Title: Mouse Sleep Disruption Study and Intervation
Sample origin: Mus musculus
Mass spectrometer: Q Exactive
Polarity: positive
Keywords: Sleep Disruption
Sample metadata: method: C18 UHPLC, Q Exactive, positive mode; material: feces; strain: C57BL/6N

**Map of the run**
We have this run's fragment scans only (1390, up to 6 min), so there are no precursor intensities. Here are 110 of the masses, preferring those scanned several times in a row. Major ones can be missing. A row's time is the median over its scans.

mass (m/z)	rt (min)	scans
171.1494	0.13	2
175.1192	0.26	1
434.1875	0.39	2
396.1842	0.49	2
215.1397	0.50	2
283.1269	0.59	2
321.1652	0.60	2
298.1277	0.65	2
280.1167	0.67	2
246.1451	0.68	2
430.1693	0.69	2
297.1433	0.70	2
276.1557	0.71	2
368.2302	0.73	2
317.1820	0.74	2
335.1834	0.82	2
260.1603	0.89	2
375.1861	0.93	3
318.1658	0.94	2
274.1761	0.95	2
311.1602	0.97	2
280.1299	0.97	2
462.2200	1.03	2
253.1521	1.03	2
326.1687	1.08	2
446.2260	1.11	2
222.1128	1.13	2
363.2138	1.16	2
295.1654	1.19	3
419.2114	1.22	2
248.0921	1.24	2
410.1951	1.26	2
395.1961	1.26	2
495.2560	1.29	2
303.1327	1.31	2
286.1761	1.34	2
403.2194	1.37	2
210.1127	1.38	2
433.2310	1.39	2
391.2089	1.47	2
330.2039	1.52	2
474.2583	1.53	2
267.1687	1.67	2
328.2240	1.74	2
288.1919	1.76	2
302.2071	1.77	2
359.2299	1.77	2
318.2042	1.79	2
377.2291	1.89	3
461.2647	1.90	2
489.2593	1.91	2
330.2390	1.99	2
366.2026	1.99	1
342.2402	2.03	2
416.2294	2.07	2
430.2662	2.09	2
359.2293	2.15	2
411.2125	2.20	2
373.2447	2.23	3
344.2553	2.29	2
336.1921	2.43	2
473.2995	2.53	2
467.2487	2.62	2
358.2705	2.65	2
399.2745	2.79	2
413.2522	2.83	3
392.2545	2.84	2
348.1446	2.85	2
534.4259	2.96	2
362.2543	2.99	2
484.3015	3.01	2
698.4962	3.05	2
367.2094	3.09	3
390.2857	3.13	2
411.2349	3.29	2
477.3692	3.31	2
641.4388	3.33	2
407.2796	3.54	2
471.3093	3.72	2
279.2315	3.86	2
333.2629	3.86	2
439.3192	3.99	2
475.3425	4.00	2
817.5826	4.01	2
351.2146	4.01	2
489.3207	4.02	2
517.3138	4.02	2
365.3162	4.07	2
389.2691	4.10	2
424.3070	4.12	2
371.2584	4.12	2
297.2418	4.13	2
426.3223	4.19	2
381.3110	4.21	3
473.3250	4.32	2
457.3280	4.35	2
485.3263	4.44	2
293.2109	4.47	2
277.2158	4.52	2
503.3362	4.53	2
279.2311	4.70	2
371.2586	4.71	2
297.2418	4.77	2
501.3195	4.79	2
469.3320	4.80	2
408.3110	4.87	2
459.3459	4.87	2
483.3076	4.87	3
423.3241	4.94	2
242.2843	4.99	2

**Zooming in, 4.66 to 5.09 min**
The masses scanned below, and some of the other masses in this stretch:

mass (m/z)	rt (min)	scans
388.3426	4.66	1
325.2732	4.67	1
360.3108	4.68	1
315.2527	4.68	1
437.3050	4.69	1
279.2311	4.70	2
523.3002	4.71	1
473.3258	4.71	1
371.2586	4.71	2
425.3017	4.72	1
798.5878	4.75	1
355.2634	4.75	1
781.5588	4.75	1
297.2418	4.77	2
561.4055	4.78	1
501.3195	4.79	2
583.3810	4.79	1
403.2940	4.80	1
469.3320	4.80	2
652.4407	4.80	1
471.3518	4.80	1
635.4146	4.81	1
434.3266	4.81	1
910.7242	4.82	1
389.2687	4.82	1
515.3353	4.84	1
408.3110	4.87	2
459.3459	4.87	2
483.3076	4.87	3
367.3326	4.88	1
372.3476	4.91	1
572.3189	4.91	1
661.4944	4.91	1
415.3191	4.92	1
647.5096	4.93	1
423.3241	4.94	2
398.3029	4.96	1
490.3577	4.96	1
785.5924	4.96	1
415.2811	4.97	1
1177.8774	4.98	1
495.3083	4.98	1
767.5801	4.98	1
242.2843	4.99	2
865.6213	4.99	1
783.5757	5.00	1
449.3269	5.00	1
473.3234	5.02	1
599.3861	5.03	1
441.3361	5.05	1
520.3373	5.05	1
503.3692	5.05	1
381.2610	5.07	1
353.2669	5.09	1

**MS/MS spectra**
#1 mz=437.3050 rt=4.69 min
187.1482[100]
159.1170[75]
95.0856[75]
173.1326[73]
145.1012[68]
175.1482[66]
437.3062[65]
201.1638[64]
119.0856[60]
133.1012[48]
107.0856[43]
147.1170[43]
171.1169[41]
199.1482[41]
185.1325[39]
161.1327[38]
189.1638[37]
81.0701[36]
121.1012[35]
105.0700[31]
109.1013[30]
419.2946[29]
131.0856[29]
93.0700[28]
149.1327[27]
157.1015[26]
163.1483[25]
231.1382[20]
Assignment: Ion formula probably C27H42NaO3+. This ion alone may not settle the call.
Assigned peaks: 81.0701: C6H9+; 93.0700: C7H9+; 95.0856: C7H11+; 105.0700: C8H9+; 107.0856: C8H11+; 109.1013: C8H13+; 119.0856: C9H11+; 121.1012: C9H13+; 131.0856: C10H11+; 133.1012: C10H13+; 145.1012: C11H13+; 147.1170: C11H15+; 149.1327: C11H17+; 157.1015: C12H13+; 159.1170: C12H15+; 161.1327: C12H17+; 163.1483: C12H19+; 171.1169: C13H15+; 173.1326: C13H17+; 175.1482: C13H19+; 185.1325: C14H17+; 187.1482: C14H19+; 189.1638: C14H21+; 199.1482: C15H19+; 201.1638: C15H21+; 231.1382: C15H19O2+; 419.2946: C27H40NaO2+; 437.3062: precursor

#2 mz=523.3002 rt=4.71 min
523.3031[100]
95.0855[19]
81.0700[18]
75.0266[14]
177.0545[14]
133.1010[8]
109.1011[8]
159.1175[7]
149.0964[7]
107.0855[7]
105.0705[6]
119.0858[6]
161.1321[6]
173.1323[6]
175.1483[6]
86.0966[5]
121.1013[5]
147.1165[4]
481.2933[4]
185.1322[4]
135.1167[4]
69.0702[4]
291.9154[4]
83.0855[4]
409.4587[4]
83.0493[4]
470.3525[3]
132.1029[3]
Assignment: Low-mass fragments fit 173.1323 C13H17+, 161.1321 C12H17+, 159.1175 C12H15+, 147.1165 C11H15+, 135.1167 C10H15+, 133.1010 C10H13+, 132.1029 C6H14NO2+, 121.1013 C9H13+, 119.0858 C9H11+, 109.1011 C8H13+, 107.0855 C8H11+, 105.0705 C8H9+, 95.0855 C7H11+, 86.0966 C5H12N+, 83.0855 C6H11+, 81.0700 C6H9+, 69.0702 C5H9+.

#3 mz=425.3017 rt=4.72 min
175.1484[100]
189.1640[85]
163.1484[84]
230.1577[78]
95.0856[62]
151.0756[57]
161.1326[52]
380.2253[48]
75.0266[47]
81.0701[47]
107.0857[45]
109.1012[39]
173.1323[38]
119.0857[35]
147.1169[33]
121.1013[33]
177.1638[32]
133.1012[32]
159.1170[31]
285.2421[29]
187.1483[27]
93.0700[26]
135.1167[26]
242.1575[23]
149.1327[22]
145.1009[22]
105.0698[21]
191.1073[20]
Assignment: C28H41O3+; most likely C28H40O3 as [M+H]+. No structure assigned.
Assigned peaks: 81.0701: C6H9+; 93.0700: C7H9+; 95.0856: C7H11+; 105.0698: C8H9+; 107.0857: C8H11+; 109.1012: C8H13+; 119.0857: C9H11+; 121.1013: C9H13+; 133.1012: C10H13+; 135.1167: C10H15+; 145.1009: C11H13+; 147.1169: C11H15+; 149.1327: C11H17+; 151.0756: C9H11O2+; 159.1170: C12H15+; 161.1326: C12H17+; 163.1484: C12H19+; 173.1323: C13H17+; 175.1484: C13H19+; 177.1638: C13H21+; 187.1483: C14H19+; 189.1640: C14H21+; 191.1073: C12H15O2+; 285.2421: C17H33O3+

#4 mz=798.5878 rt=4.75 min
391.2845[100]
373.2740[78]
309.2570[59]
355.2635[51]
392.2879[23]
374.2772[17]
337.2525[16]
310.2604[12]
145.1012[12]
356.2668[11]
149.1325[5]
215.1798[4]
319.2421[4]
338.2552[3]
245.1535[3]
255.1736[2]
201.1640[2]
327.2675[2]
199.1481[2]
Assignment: Likely 12-Ketolithocholic acid, CC(CCC(=O)O)C1CCC2C3CCC4CC(O)CCC4(C)C3CC(=O)C12C or a close isomer (C24H38O4, [2M+NH4]+). Class: Steroids and steroid derivatives. This ion alone may not settle the call.
Assigned peaks: 145.1012: C11H13+; 149.1325: C11H17+; 215.1798: C16H23+; 309.2570: C23H33+; 337.2525: C24H33O+; 355.2635: C24H35O2+; 373.2740: C24H37O3+; 391.2845: C24H39O4+

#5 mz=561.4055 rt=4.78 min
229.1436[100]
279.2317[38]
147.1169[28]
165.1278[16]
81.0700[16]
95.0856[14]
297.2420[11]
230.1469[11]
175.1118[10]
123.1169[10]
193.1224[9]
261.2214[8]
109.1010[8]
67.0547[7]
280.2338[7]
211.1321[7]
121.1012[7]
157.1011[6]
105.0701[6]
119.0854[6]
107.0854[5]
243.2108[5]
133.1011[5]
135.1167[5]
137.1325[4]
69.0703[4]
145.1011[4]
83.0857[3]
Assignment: Low-mass fragments fit 157.1011 C12H13+, 147.1169 C11H15+, 123.1169 C9H15+, 121.1012 C9H13+, 119.0854 C9H11+, 109.1010 C8H13+, 107.0854 C8H11+, 105.0701 C8H9+, 95.0856 C7H11+, 81.0700 C6H9+, 67.0547 C5H7+.

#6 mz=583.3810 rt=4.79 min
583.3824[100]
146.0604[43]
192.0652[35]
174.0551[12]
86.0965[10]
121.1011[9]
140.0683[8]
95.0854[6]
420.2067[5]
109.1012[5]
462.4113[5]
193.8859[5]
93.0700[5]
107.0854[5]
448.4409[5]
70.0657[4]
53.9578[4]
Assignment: Low-mass fragments fit 121.1011 C9H13+, 109.1012 C8H13+, 107.0854 C8H11+, 95.0854 C7H11+, 93.0700 C7H9+, 86.0965 C5H12N+, 70.0657 C4H8N+.

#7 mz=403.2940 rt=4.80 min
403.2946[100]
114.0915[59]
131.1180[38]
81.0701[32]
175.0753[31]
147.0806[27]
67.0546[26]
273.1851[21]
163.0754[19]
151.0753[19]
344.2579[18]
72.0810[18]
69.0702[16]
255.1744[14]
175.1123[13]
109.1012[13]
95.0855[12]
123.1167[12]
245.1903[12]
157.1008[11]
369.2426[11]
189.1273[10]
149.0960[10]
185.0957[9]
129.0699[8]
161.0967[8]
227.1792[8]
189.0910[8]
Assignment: Ion formula probably C24H39N2O3+.
Assigned peaks: 67.0546: C5H7+; 69.0702: C5H9+; 72.0810: C4H10N+; 81.0701: C6H9+; 95.0855: C7H11+; 109.1012: C8H13+; 114.0915: C6H12NO+; 123.1167: C9H15+; 129.0699: C10H9+; 131.1180: C6H15N2O+; 147.0806: C10H11O+; 149.0960: C10H13O+; 151.0753: C9H11O2+; 157.1008: C12H13+; 161.0967: C11H13O+; 163.0754: C10H11O2+; 175.0753: C11H11O2+; 175.1123: C12H15O+; 185.0957: C13H13O+; 189.0910: C12H13O2+; 189.1273: C13H17O+; 227.1792: C17H23+; 245.1903: C17H25O+; 255.1744: C18H23O+; 273.1851: C18H25O2+; 344.2579: C22H34NO2+; 403.2946: precursor

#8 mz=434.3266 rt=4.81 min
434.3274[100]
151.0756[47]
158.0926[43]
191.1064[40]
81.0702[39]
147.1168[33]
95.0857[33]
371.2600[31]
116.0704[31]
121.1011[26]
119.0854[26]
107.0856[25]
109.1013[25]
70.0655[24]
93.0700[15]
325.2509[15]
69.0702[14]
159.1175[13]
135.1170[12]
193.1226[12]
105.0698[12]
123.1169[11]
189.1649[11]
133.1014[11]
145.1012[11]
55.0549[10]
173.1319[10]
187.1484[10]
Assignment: Ion formula C26H44NO4+; adduct and structure open. This scan alone may not settle the call.
Assigned peaks: 55.0549: C4H7+; 69.0702: C5H9+; 81.0702: C6H9+; 93.0700: C7H9+; 95.0857: C7H11+; 105.0698: C8H9+; 107.0856: C8H11+; 109.1013: C8H13+; 119.0854: C9H11+; 121.1011: C9H13+; 123.1169: C9H15+; 133.1014: C10H13+; 135.1170: C10H15+; 145.1012: C11H13+; 147.1168: C11H15+; 151.0756: C9H11O2+; 159.1175: C12H15+; 173.1319: C13H17+; 187.1484: C14H19+; 189.1649: C14H21+; 191.1064: C12H15O2+; 193.1226: C12H17O2+; 325.2509: C23H33O+; 371.2600: C24H35O3+; 434.3274: precursor

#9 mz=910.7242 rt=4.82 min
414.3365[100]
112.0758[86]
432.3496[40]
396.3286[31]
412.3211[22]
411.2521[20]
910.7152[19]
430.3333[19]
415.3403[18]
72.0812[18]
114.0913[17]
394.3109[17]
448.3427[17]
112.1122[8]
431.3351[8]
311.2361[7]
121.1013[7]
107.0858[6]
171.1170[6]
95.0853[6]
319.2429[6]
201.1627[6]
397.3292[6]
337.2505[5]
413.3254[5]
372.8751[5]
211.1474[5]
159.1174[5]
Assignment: Low-mass fragments fit 171.1170 C13H15+, 159.1174 C12H15+, 121.1013 C9H13+, 112.1122 C7H14N+, 107.0858 C8H11+, 95.0853 C7H11+, 72.0812 C4H10N+.

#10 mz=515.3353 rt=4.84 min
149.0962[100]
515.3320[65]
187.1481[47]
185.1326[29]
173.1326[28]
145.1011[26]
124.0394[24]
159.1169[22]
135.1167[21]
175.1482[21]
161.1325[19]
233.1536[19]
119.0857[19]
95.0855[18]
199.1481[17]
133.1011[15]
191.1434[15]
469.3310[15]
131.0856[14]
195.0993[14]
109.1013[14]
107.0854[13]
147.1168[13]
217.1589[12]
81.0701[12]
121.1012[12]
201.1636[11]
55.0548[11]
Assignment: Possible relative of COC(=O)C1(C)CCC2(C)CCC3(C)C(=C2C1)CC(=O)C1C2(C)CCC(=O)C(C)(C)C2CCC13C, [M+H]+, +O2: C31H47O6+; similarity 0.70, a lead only. Tentative formulas, best first: C31H47O6+ 0.81; C29H48NaO6+ 0.15. Top candidate: [M+H]+ of C31H46O6. Under C31H47O6+: fragments: 469.3310 C30H45O4+, 233.1536 C15H21O2+, 217.1589 C15H21O+, 201.1636 C15H21+, 199.1481 C15H19+, 191.1434 C13H19O+, 187.1481 C14H19+, 185.1326 C14H17+, 175.1482 C13H19+, 173.1326 C13H17+, 161.1325 C12H17+, 159.1169 C12H15+, 149.0962 C10H13O+, 147.1168 C11H15+, 145.1011 C11H13+, 135.1167 C10H15+, 133.1011 C10H13+, 131.0856 C10H11+, 121.1012 C9H13+, 119.0857 C9H11+, 109.1013 C8H13+, 107.0854 C8H11+, 95.0855 C7H11+, 81.0701 C6H9+, 55.0548 C4H7+. Losses from the precursor: CH2O2 to 469.3310.

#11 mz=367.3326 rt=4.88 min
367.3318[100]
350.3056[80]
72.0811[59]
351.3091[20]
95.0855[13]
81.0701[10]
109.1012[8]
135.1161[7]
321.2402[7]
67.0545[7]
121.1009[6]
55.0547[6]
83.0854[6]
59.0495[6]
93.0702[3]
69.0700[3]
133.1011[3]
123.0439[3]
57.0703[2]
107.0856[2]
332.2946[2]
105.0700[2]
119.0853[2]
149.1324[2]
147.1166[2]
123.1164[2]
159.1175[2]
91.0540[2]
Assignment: Tentatively the lipid FA 18:2;O amide of putrescine (C22H42N2O2, [M+H]+).
Assigned peaks: 55.0547: C4H7+; 59.0495: C3H7O+; 67.0545: C5H7+; 72.0811: C4H10N+; 81.0701: C6H9+; 83.0854: C6H11+; 95.0855: C7H11+; 109.1012: C8H13+; 121.1009: C9H13+; 135.1161: C10H15+; 350.3056: C22H40NO2+; 367.3318: precursor

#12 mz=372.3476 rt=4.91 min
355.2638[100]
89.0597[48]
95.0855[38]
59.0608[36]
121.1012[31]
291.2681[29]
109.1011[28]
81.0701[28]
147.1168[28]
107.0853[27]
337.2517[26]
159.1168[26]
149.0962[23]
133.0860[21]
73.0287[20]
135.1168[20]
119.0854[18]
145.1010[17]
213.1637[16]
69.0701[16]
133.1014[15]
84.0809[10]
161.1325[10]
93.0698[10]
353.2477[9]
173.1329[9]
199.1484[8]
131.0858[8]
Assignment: Low-mass fragments fit 161.1325 C12H17+, 159.1168 C12H15+, 147.1168 C11H15+, 145.1010 C11H13+, 135.1168 C10H15+, 133.1014 C10H13+, 131.0858 C10H11+, 121.1012 C9H13+, 119.0854 C9H11+, 109.1011 C8H13+, 107.0853 C8H11+, 95.0855 C7H11+, 93.0698 C7H9+, 89.0597 C4H9O2+, 84.0809 C5H10N+, 81.0701 C6H9+, 73.0287 C3H5O2+, 69.0701 C5H9+, 59.0608 C2H7N2+.

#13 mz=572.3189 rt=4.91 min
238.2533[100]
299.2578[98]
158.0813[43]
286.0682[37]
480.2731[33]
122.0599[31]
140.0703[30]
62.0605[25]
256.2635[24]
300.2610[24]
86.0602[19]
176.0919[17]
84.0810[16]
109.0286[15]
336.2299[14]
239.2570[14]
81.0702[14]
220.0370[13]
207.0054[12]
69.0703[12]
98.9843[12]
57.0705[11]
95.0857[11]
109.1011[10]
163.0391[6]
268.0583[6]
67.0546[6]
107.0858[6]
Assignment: Low-mass fragments fit 109.1011 C8H13+, 107.0858 C8H11+, 95.0857 C7H11+, 86.0602 C4H8NO+, 84.0810 C5H10N+, 81.0702 C6H9+, 69.0703 C5H9+, 67.0546 C5H7+, 62.0605 C2H8NO+, 57.0705 C4H9+.

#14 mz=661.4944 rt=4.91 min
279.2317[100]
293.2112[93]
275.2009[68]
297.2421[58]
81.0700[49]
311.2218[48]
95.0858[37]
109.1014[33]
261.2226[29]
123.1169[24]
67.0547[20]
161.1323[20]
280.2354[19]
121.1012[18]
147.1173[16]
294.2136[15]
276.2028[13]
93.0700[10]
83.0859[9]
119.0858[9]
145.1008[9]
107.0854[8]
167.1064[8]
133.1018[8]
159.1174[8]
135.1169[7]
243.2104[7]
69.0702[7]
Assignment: Low-mass fragments fit 161.1323 C12H17+, 159.1174 C12H15+, 147.1173 C11H15+, 145.1008 C11H13+, 135.1169 C10H15+, 133.1018 C10H13+, 123.1169 C9H15+, 121.1012 C9H13+, 119.0858 C9H11+, 109.1014 C8H13+, 107.0854 C8H11+, 95.0858 C7H11+, 93.0700 C7H9+, 83.0859 C6H11+, 81.0700 C6H9+, 69.0702 C5H9+, 67.0547 C5H7+.

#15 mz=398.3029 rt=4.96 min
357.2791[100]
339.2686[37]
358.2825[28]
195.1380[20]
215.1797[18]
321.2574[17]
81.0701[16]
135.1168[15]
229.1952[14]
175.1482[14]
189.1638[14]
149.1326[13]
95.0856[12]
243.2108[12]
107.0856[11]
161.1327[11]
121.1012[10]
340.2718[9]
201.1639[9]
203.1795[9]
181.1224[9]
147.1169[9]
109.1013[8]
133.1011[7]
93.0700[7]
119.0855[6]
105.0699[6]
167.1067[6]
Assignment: Ion formula probably C26H40NO2+.
Structure candidates for C26H43NO4 [M+H-2H2O]+, most likely first: CC(=O)NC1CC2CC(O)CCC2(C)C2CCC3(C)C(C(C)CCC(=O)O)CCC3C12 (0.10); CC(=O)NC1CCC2(C)C(C1)CC(O)C1C2CCC2(C)C(C(C)CCC(=O)O)CCC12 (in silico) (0.07); other (0.83)
Assigned peaks: 81.0701: C6H9+; 93.0700: C7H9+; 95.0856: C7H11+; 105.0699: C8H9+; 107.0856: C8H11+; 109.1013: C8H13+; 119.0855: C9H11+; 121.1012: C9H13+; 133.1011: C10H13+; 135.1168: C10H15+; 147.1169: C11H15+; 149.1326: C11H17+; 161.1327: C12H17+; 167.1067: C10H15O2+; 175.1482: C13H19+; 181.1224: C11H17O2+; 189.1638: C14H21+; 195.1380: C12H19O2+; 201.1639: C15H21+; 203.1795: C15H23+; 215.1797: C16H23+; 229.1952: C17H25+; 243.2108: C18H27+; 321.2574: C24H33+; 339.2686: C24H35O+; 357.2791: C24H37O2+

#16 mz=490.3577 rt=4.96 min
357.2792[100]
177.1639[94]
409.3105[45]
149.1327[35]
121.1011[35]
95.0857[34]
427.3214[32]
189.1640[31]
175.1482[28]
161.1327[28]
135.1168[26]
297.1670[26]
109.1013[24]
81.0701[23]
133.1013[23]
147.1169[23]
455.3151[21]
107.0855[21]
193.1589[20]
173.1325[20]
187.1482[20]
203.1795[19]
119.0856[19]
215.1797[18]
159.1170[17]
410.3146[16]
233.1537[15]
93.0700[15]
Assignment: Low-mass fragments fit 173.1325 C13H17+, 161.1327 C12H17+, 159.1170 C12H15+, 149.1327 C11H17+, 147.1169 C11H15+, 135.1168 C10H15+, 133.1013 C10H13+, 121.1011 C9H13+, 119.0856 C9H11+, 109.1013 C8H13+, 107.0855 C8H11+, 95.0857 C7H11+, 93.0700 C7H9+, 81.0701 C6H9+.

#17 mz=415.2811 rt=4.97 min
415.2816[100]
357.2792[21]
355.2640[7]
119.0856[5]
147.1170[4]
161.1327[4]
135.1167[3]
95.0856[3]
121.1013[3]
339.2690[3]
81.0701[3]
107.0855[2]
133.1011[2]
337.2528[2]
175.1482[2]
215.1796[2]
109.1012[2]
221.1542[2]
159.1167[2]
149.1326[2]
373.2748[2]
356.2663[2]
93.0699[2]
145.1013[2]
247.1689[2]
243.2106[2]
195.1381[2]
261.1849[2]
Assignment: Likely ChenoDeoxyCholic acid, CC(CCC(=O)O)C1CCC2C3C(O)CC4CC(O)CCC4(C)C3CCC12C or a close isomer (C24H40O4, [M+Na]+).
Assigned peaks: 81.0701: C6H9+; 93.0699: C7H9+; 95.0856: C7H11+; 107.0855: C8H11+; 109.1012: C8H13+; 119.0856: C9H11+; 121.1013: C9H13+; 133.1011: C10H13+; 135.1167: C10H15+; 145.1013: C11H13+; 147.1170: C11H15+; 149.1326: C11H17+; 159.1167: C12H15+; 161.1327: C12H17+; 175.1482: C13H19+; 195.1381: C12H19O2+; 215.1796: C16H23+; 221.1542: C14H21O2+; 243.2106: C18H27+; 247.1689: C16H23O2+; 261.1849: C17H25O2+; 337.2528: C24H33O+; 339.2690: C24H35O+; 355.2640: C24H35O2+; 357.2792: C24H37O2+; 373.2748: C24H37O3+; 415.2816: precursor

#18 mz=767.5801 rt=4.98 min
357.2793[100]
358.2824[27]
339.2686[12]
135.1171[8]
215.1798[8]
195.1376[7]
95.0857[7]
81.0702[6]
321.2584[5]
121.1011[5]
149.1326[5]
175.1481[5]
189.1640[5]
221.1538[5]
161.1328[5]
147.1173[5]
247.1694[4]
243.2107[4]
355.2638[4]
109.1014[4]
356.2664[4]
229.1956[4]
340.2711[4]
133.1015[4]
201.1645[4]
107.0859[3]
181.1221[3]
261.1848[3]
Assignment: [M+H]+ of C48H78O7; a weak lead is CC(CCC(=O)OC1CCC2(C)C(CCC3C2CC(O)C2(C)C(C(C)CCC(=O)O)CCC32)C1)C1CCC2C3CCC4CC(O)CCC4(C)C3CC(O)C12C or something close to it.
Assigned peaks: 81.0702: C6H9+; 95.0857: C7H11+; 109.1014: C8H13+; 121.1011: C9H13+; 135.1171: C10H15+; 147.1173: C11H15+; 149.1326: C11H17+; 161.1328: C12H17+; 175.1481: C13H19+; 189.1640: C14H21+; 195.1376: C12H19O2+; 215.1798: C16H23+; 221.1538: C14H21O2+; 229.1956: C17H25+; 243.2107: C18H27+; 247.1694: C16H23O2+; 321.2584: C24H33+; 339.2686: C24H35O+; 355.2638: C24H35O2+; 357.2793: C24H37O2+

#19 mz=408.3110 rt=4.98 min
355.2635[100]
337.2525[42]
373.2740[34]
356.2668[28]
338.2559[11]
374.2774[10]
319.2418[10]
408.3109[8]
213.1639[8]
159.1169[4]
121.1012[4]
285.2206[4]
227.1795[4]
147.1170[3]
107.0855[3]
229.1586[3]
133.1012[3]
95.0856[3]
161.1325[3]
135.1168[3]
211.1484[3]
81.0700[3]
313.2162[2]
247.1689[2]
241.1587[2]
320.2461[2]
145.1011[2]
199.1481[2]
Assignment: [M+NH4]+ of C24H38O4; a weak lead is 7alpha-hydroxy-3-oxo-5beta-cholan-24-oate, CC(CCC(=O)O)C1CCC2C3C(O)CC4CC(=O)CCC4(C)C3CCC12C or something close to it.
Structure candidates for C24H38O4 [M+NH4]+, most likely first: 7alpha-hydroxy-3-oxo-5beta-cholan-24-oate, CC(CCC(=O)O)C1CCC2C3C(O)CC4CC(=O)CCC4(C)C3CCC12C (0.41); 12alpha-hydroxy-3-oxo-5beta-cholan-24-oate, CC(CCC(=O)O)C1CCC2C3CCC4CC(=O)CCC4(C)C3CC(O)C12C (0.24); 3beta-Hydroxy-11-oxo-5beta-cholan-24-oic Acid, CC(CCC(=O)O)C1CCC2C3CCC4CC(O)CCC4(C)C3C(=O)CC12C (0.06); CC(CCC(=O)O)C1CCC2C3CC(=O)C4CC(O)CCC4(C)C3CCC12C (0.05); other (0.24)
Assigned peaks: 159.1169: C12H15+; 213.1639: C16H21+; 319.2418: C24H31+; 337.2525: C24H33O+; 355.2635: C24H35O2+; 373.2740: C24H37O3+; 408.3109: precursor

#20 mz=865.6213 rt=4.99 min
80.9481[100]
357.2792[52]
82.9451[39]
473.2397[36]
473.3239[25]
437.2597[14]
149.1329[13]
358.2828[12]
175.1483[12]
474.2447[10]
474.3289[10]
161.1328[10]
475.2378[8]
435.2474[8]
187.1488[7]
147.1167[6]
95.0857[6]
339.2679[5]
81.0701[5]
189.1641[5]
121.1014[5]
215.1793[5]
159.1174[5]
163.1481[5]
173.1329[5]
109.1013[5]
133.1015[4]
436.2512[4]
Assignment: Ion formula probably C50H86N2NaO8+. This ion alone may not settle the call.
Assigned peaks: 81.0701: C6H9+; 95.0857: C7H11+; 109.1013: C8H13+; 121.1014: C9H13+; 133.1015: C10H13+; 147.1167: C11H15+; 149.1329: C11H17+; 159.1174: C12H15+; 161.1328: C12H17+; 163.1481: C12H19+; 173.1329: C13H17+; 175.1483: C13H19+; 187.1488: C14H19+; 189.1641: C14H21+; 215.1793: C16H23+; 357.2792: C24H37O2+

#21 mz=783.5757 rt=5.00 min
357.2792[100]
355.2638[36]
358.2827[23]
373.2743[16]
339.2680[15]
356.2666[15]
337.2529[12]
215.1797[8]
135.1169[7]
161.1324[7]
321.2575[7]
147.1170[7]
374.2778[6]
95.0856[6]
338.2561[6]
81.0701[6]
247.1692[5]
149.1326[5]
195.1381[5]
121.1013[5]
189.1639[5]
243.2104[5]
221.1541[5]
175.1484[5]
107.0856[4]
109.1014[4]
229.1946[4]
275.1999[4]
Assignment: [M+H]+ of C48H78O8; a weak lead is CC(CCC(=O)O)C1CCC2C3C(O)CC4CC(OC(=O)CCC(C)C5CCC6C7C(O)CC8CC(O)CCC8(C)C7CC(O)C56C)CCC4(C)C3CCC12C or something close to it.
Structure candidates for C48H78O8 [M+H]+, most likely first: CC(CCC(=O)O)C1CCC2C3C(O)CC4CC(OC(=O)CCC(C)C5CCC6C7C(O)CC8CC(O)CCC8(C)C7CC(O)C56C)CCC4(C)C3CCC12C (0.38); CC(CCC(=O)OC1CCC2(C)C(C1)CC(O)C1C2CC(O)C2(C)C(C(C)CCC(=O)O)CCC12)C1CCC2C3CCC4CC(O)CCC4(C)C3CC(O)C12C (0.10); CC(CCC(=O)OC1CCC2(C)C(C1)CC(O)C1C2CC(O)C2(C)C(C(C)CCC(=O)O)CCC12)C1CCC2C3C(O)CC4CC(O)CCC4(C)C3CCC12C (0.07); other (0.45)
Assigned peaks: 81.0701: C6H9+; 95.0856: C7H11+; 107.0856: C8H11+; 109.1014: C8H13+; 121.1013: C9H13+; 135.1169: C10H15+; 147.1170: C11H15+; 149.1326: C11H17+; 161.1324: C12H17+; 175.1484: C13H19+; 189.1639: C14H21+; 195.1381: C12H19O2+; 215.1797: C16H23+; 221.1541: C14H21O2+; 229.1946: C17H25+; 243.2104: C18H27+; 247.1692: C16H23O2+; 321.2575: C24H33+; 337.2529: C24H33O+; 339.2680: C24H35O+; 355.2638: C24H35O2+; 357.2792: C24H37O2+; 373.2743: C24H37O3+

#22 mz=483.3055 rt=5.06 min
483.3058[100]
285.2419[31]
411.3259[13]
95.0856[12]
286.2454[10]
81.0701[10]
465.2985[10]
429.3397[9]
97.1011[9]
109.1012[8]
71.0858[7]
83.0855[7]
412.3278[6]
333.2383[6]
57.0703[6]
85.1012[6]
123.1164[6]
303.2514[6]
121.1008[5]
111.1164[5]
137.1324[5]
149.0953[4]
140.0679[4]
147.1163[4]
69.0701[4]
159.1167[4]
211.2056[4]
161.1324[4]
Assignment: C28H44NaO5+; most likely C28H44O5 as [M+Na]+. No structure assigned.
Assigned peaks: 57.0703: C4H9+; 69.0701: C5H9+; 71.0858: C5H11+; 81.0701: C6H9+; 83.0855: C6H11+; 85.1012: C6H13+; 95.0856: C7H11+; 97.1011: C7H13+; 109.1012: C8H13+; 111.1164: C8H15+; 121.1008: C9H13+; 123.1164: C9H15+; 137.1324: C10H17+; 147.1163: C11H15+; 149.0953: C10H13O+; 159.1167: C12H15+; 161.1324: C12H17+; 211.2056: C14H27O+; 285.2419: C17H33O3+; 303.2514: C17H35O4+; 333.2383: C19H34NaO3+; 465.2985: C28H42NaO4+; 483.3058: precursor

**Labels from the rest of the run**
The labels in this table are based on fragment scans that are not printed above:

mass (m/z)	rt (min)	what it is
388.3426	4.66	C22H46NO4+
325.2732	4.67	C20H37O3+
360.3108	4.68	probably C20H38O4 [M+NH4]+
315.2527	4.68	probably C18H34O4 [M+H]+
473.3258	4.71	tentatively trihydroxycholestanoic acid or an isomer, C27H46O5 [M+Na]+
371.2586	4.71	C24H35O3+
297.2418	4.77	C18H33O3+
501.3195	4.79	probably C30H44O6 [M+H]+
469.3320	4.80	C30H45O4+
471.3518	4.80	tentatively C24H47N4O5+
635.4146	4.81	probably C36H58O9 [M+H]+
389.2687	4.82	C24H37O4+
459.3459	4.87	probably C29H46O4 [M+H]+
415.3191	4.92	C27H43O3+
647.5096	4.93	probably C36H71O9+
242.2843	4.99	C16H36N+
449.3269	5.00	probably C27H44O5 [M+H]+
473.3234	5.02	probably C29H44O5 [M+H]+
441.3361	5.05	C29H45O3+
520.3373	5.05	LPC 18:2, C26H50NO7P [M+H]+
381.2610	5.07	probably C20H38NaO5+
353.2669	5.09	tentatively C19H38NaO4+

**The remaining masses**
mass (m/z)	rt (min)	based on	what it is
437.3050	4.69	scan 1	tentatively C27H42NaO3+
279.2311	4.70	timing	probably [M+H-2H2O]+ of the molecule that gives 315.2527 (C18H34O4)
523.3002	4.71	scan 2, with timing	probably [M+Na]+ of the molecule that gives 501.3195 (C30H44O6)
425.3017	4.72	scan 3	probably C28H40O3 [M+H]+
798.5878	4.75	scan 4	likely 12-Ketolithocholic acid or an isomer, C24H38O4 [2M+NH4]+
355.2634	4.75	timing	probably [M+H-2H2O]+ of the molecule that gives 798.5878 (likely 12-Ketolithocholic acid or an isomer)
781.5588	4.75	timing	probably [2M+H]+ of the molecule that gives 798.5878 (likely 12-Ketolithocholic acid or an isomer)
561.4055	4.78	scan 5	not assigned
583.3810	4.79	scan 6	not assigned
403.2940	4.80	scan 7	tentatively C24H39N2O3+
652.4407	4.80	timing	probably [M+NH4]+ of the molecule that gives 635.4146 (C36H58O9)
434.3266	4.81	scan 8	probably C26H44NO4+
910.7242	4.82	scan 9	not assigned
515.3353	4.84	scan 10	not assigned
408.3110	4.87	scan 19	tentatively 7alpha-hydroxy-3-oxo-5beta-cholan-24-oate or an isomer, C24H38O4 [M+NH4]+
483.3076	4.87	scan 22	probably C28H44O5 [M+Na]+
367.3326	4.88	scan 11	tentatively FA 18:2;O amide of putrescine, C22H42N2O2 [M+H]+
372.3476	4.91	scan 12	not assigned
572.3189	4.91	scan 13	not assigned
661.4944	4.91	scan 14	not assigned
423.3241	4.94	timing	probably [M+H-2H2O]+ of the molecule that gives 459.3459 (C29H46O4)
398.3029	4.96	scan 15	tentatively C26H40NO2+
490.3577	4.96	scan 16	not assigned
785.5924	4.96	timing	probably [2M+H]+ of the molecule that gives 415.2811 (likely ChenoDeoxyCholic acid or an isomer)
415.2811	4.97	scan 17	likely ChenoDeoxyCholic acid or an isomer, C24H40O4 [M+Na]+
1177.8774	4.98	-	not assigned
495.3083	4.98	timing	probably [M+Na]+ of the molecule that gives 473.3234 (C29H44O5)
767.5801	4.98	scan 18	tentatively CC(CCC(=O)OC1CCC2(C)C(CCC3C2CC(O)C2(C)C(C(C)CCC(=O)O)CCC32)C1)C1CCC2C3CCC4CC(O)CCC4(C)C3CC(O)C12C or an isomer, C48H78O7 [M+H]+
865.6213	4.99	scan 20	tentatively C50H86N2NaO8+
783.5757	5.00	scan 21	tentatively CC(CCC(=O)O)C1CCC2C3C(O)CC4CC(OC(=O)CCC(C)C5CCC6C7C(O)CC8CC(O)CCC8(C)C7CC(O)C56C)CCC4(C)C3CCC12C or an isomer, C48H78O8 [M+H]+
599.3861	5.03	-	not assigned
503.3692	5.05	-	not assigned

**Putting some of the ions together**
- At 4.68 min, 2 masses probably come from one molecule, C18H34O4: 315.2527 [M+H]+ and 279.2311 [M+H-2H2O]+.
- At 4.75 min, 3 masses probably come from one molecule, likely 12-Ketolithocholic acid or an isomer (C24H38O4): 798.5878 [2M+NH4]+, 355.2634 [M+H-2H2O]+ and 781.5588 [2M+H]+.
- At 4.79 min, 2 masses probably come from one molecule, C30H44O6: 501.3195 [M+H]+ and 523.3002 [M+Na]+.
- At 4.81 min, 2 masses probably come from one molecule, C36H58O9: 635.4146 [M+H]+ and 652.4407 [M+NH4]+.
- At 4.87 min, 2 masses probably come from one molecule, C29H46O4: 459.3459 [M+H]+ and 423.3241 [M+H-2H2O]+.
- At 4.97 min, 2 masses probably come from one molecule, likely ChenoDeoxyCholic acid or an isomer (C24H40O4): 415.2811 [M+Na]+ and 785.5924 [2M+H]+.
- At 5.02 min, 2 masses probably come from one molecule, C29H44O5: 473.3234 [M+H]+ and 495.3083 [M+Na]+.